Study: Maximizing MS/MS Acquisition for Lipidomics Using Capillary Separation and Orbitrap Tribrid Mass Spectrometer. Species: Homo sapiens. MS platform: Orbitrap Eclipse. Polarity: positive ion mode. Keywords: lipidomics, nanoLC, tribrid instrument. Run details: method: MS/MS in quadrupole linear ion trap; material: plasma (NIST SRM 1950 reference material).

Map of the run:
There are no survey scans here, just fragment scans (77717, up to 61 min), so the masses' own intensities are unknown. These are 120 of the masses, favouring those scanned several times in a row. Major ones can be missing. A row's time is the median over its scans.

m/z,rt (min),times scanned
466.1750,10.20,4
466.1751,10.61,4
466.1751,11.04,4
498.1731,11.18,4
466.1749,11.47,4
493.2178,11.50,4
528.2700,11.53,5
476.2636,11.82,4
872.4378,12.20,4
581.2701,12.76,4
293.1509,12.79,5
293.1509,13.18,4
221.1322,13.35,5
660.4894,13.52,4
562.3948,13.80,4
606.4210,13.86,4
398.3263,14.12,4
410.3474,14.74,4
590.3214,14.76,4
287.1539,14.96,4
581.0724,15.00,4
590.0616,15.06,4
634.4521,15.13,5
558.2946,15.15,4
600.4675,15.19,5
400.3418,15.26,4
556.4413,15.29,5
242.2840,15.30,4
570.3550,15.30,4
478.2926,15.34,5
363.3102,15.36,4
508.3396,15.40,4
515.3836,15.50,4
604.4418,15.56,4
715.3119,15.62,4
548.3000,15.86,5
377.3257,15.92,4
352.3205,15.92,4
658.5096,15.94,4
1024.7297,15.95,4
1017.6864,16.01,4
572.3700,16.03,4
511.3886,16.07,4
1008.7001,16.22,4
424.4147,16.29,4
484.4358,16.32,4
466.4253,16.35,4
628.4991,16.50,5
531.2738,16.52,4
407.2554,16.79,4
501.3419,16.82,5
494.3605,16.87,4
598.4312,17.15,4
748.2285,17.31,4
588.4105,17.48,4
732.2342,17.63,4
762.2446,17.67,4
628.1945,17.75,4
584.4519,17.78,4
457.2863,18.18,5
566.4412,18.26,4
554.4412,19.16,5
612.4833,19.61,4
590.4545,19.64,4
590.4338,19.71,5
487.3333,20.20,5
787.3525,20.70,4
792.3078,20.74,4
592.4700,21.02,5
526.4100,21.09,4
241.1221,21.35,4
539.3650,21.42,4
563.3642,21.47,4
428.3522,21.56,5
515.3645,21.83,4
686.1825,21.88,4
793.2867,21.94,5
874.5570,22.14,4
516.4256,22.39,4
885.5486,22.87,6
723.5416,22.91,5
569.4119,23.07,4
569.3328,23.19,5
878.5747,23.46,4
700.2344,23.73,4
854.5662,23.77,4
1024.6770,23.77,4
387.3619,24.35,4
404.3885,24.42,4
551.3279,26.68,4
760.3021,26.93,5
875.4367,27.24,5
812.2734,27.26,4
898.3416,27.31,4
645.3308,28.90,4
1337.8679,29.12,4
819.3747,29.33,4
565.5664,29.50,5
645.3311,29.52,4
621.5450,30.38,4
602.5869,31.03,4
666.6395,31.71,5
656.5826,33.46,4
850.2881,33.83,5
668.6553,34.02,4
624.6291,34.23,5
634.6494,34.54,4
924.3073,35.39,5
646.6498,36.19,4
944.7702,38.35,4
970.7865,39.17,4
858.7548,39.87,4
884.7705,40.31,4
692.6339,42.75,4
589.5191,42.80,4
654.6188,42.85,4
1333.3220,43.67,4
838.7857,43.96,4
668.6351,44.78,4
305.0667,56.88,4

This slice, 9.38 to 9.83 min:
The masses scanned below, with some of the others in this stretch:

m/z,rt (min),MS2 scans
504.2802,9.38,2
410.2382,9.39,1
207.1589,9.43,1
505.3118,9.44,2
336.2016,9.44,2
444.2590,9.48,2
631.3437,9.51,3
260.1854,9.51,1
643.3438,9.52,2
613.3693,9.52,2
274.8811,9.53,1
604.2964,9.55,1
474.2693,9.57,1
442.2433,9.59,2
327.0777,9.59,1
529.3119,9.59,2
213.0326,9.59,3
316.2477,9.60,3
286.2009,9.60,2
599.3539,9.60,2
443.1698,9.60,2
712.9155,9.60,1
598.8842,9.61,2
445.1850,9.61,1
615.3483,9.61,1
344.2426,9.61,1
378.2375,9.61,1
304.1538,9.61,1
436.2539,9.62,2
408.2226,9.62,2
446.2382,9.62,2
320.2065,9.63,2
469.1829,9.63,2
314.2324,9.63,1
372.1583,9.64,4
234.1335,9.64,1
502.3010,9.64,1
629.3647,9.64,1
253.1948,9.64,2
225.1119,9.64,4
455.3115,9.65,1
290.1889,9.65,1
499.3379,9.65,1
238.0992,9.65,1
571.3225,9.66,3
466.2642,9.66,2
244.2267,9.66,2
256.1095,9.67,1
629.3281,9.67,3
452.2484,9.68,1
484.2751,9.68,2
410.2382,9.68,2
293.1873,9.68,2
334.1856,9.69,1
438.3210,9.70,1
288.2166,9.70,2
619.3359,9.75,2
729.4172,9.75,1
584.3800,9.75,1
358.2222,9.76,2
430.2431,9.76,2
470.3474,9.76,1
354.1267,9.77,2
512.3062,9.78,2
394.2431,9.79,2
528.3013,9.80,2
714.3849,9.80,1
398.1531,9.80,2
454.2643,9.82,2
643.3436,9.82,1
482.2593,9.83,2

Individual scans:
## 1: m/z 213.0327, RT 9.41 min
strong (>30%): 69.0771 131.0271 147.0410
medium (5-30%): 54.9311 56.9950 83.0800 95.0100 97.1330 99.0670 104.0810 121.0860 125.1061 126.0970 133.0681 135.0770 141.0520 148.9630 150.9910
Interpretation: The ion is C8H9N2O3S+. A better scan would help confirm this.

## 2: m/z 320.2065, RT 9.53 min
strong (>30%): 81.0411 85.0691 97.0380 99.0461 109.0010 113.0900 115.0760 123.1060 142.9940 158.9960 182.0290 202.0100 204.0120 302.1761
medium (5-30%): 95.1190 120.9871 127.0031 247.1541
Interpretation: Best ion formula, uncertain: C15H30NO6+. Another ion of the same compound would help confirm this.

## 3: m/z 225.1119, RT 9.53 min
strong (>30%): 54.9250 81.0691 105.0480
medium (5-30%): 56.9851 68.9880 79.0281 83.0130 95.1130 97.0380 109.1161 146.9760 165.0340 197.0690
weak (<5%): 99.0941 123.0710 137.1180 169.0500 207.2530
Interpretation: The ion is C12H17O4+. A better scan would help confirm this.

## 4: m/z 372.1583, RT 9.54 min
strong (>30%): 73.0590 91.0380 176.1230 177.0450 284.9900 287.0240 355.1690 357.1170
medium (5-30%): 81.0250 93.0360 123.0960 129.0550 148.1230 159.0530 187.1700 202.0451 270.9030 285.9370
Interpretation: The ion is C19H23ClN5O+. A better scan would help confirm this. Much of the strong signal is not assigned to this ion.

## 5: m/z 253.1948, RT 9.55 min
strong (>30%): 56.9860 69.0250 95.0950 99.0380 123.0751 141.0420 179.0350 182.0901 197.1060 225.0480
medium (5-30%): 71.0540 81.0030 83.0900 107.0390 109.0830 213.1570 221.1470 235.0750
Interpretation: No annotation.

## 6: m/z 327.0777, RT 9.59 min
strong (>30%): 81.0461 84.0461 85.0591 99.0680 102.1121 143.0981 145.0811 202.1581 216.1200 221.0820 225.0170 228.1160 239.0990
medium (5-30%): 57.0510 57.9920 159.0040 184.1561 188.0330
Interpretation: No annotation.

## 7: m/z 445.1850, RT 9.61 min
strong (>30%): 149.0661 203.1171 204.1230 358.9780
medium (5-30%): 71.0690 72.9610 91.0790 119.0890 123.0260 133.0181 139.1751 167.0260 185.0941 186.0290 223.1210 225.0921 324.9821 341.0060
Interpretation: Likely siloxane background ion. A better scan would help confirm this.

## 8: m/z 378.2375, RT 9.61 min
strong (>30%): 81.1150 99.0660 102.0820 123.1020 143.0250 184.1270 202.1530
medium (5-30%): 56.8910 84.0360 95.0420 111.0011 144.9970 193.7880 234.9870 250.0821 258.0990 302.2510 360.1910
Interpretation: No confident match or formula.

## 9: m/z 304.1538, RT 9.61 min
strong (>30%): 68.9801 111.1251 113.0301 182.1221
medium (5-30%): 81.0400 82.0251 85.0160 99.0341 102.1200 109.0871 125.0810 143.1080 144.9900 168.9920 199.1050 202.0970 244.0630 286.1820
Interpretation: The ion is C17H22NO4+. A better scan would help confirm this. Much of the strong signal is not assigned to this ion.

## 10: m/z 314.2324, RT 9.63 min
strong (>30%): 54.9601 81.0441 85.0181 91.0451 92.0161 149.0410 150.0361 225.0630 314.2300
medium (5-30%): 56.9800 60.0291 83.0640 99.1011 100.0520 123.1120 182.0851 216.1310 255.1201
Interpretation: Unknown.

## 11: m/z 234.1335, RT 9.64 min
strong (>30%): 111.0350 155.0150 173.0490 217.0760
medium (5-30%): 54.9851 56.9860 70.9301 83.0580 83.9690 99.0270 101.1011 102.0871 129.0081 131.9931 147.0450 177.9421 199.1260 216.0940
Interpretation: Best ion formula, uncertain: C10H20NO5+.

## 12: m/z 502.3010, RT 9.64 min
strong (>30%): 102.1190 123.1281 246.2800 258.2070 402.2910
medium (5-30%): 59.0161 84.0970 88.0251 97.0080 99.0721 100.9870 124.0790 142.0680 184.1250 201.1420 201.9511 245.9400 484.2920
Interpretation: Best ion formula, uncertain: C25H44NO9+.

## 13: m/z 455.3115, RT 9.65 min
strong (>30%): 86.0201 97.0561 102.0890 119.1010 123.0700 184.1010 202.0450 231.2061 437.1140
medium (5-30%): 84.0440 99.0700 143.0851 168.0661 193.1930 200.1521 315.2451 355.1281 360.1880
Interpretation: No confident match or formula.

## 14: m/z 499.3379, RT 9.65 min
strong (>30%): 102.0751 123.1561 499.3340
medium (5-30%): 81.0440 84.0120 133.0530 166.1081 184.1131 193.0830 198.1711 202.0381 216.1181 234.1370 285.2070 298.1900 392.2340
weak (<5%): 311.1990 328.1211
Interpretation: No annotation.

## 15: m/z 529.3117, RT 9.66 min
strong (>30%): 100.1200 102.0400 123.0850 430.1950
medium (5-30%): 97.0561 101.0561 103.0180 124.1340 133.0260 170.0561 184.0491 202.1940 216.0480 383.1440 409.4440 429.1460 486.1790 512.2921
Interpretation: No annotation.

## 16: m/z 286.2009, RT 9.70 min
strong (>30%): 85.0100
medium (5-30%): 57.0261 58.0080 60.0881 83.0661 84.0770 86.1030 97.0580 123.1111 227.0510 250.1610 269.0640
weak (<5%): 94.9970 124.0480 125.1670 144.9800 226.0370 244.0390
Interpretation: The ion is C15H28NO4+. A better scan would help confirm this. Much of the strong signal is not assigned to this ion.

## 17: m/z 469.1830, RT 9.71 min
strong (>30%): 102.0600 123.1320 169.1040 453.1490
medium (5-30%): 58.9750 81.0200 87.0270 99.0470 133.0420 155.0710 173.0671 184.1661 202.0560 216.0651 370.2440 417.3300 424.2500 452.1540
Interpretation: The ion is C24H30NaO8+. Another ion of the same compound would help confirm this. Much of the strong signal is not assigned to this ion.

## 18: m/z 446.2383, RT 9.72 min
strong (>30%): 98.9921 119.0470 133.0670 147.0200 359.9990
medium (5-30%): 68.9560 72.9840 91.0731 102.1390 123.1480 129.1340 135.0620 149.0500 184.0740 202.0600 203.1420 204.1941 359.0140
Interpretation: Best ion formula, uncertain: C21H36NO9+. A better scan would help confirm this. Much of the strong signal is not assigned to this ion.

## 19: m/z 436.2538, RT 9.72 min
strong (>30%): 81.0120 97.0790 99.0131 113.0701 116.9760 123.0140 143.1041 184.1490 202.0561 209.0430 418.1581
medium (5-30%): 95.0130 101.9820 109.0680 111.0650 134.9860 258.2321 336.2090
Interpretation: Not annotated.

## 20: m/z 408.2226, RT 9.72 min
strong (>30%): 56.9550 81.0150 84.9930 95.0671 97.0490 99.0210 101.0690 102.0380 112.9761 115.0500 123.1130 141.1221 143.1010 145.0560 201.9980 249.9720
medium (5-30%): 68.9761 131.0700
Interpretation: Unknown.

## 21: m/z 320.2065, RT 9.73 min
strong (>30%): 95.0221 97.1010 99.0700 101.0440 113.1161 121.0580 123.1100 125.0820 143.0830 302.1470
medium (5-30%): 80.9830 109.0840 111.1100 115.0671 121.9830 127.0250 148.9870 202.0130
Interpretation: No confident match or formula.

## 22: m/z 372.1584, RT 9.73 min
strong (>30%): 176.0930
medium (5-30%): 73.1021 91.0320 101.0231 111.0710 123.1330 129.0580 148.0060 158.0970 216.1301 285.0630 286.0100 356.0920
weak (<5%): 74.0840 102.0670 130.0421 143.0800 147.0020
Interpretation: [M+H]+ of C19H22ClN5O, probably Trazodone, O=c1n(CCCN2CCN(c3cccc(Cl)c3)CC2)nc2ccccn12. A better scan would help confirm this.
Assigned peaks: 176.0930 = C8H10N5+ loss of C11H13ClO | 148.0060 = C9H5Cl+• | 130.0421 = C6H9ClN+
Possible structures for C19H22ClN5O [M+H]+ (probability): Trazodone, O=c1n(CCCN2CCN(c3cccc(Cl)c3)CC2)nc2ccccn12: 0.86 | something else: 0.14

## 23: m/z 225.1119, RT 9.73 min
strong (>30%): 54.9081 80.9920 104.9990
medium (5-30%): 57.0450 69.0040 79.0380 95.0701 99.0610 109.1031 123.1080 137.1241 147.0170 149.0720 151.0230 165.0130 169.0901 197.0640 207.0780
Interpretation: The ion is C12H17O4+. A better scan would help confirm this.

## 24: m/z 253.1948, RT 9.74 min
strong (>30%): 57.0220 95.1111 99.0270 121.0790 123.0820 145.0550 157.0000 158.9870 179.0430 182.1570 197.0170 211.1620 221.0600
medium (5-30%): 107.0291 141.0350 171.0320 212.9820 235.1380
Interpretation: Unknown.

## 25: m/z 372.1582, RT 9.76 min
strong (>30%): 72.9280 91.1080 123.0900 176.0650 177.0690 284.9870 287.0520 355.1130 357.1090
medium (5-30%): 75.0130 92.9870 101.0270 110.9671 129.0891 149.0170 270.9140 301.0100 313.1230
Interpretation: The ion is C19H23ClN5O+. A better scan would help confirm this. Much of the strong signal is not assigned to this ion.

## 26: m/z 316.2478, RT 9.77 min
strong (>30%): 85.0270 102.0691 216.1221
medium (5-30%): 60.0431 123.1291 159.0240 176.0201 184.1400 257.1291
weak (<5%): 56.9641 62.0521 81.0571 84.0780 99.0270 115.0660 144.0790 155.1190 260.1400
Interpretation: Best ion formula, uncertain: C17H34NO4+.

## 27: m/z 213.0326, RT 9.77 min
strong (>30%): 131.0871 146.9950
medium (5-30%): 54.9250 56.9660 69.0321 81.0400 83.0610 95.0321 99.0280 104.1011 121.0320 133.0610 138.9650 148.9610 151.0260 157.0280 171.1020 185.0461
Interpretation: The ion is C8H9N2O3S+. A better scan would help confirm this.

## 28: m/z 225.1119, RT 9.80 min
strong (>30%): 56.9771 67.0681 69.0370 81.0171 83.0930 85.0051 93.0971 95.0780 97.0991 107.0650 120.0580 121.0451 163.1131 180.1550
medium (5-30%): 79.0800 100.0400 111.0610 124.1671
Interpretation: The ion is C12H17O4+. A better scan would help confirm this. Much of the strong signal is not assigned to this ion.

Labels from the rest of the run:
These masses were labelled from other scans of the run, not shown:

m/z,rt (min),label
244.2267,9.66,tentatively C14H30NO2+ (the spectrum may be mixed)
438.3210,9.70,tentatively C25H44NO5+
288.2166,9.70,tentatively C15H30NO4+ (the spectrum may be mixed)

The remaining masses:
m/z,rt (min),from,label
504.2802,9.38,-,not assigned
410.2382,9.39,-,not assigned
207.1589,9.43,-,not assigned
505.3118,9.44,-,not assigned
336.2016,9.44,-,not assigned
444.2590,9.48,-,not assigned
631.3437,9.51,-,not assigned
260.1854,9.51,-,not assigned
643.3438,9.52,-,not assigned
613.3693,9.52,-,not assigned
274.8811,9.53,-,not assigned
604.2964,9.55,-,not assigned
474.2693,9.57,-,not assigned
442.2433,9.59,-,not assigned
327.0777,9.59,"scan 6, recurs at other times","not assigned (perhaps background, or a peak's tail)"
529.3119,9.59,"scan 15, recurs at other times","not assigned (perhaps background, or a peak's tail)"
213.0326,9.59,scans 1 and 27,probably C8H9N2O3S+
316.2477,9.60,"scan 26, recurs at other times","tentatively C17H34NO4+ (perhaps background, or a peak's tail)"
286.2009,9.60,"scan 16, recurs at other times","probably C15H28NO4+ (the spectrum may be mixed) (perhaps background, or a peak's tail)"
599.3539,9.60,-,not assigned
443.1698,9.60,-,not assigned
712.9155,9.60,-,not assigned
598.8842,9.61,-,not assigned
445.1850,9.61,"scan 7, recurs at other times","probably a siloxane background ion (perhaps background, or a peak's tail)"
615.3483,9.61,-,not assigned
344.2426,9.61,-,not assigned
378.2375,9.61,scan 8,not assigned
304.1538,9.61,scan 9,probably C17H22NO4+ (the spectrum may be mixed)
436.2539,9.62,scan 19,not assigned
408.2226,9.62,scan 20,not assigned
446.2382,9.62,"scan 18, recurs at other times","tentatively C21H36NO9+ (the spectrum may be mixed) (perhaps background, or a peak's tail)"
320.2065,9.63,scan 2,tentatively C15H30NO6+
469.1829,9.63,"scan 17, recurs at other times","probably C24H30NaO8+ (the spectrum may be mixed) (perhaps background, or a peak's tail)"
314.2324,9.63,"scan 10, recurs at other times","not assigned (perhaps background, or a peak's tail)"
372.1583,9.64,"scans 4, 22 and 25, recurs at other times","likely Trazodone, C19H22ClN5O [M+H]+ (perhaps background, or a peak's tail)"
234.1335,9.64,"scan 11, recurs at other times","tentatively C10H20NO5+ (perhaps background, or a peak's tail)"
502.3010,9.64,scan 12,tentatively C25H44NO9+
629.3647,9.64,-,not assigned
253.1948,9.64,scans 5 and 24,not assigned
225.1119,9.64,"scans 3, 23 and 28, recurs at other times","probably C12H17O4+ (perhaps background, or a peak's tail)"
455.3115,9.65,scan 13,not assigned
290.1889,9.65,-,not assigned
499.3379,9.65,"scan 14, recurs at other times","not assigned (perhaps background, or a peak's tail)"
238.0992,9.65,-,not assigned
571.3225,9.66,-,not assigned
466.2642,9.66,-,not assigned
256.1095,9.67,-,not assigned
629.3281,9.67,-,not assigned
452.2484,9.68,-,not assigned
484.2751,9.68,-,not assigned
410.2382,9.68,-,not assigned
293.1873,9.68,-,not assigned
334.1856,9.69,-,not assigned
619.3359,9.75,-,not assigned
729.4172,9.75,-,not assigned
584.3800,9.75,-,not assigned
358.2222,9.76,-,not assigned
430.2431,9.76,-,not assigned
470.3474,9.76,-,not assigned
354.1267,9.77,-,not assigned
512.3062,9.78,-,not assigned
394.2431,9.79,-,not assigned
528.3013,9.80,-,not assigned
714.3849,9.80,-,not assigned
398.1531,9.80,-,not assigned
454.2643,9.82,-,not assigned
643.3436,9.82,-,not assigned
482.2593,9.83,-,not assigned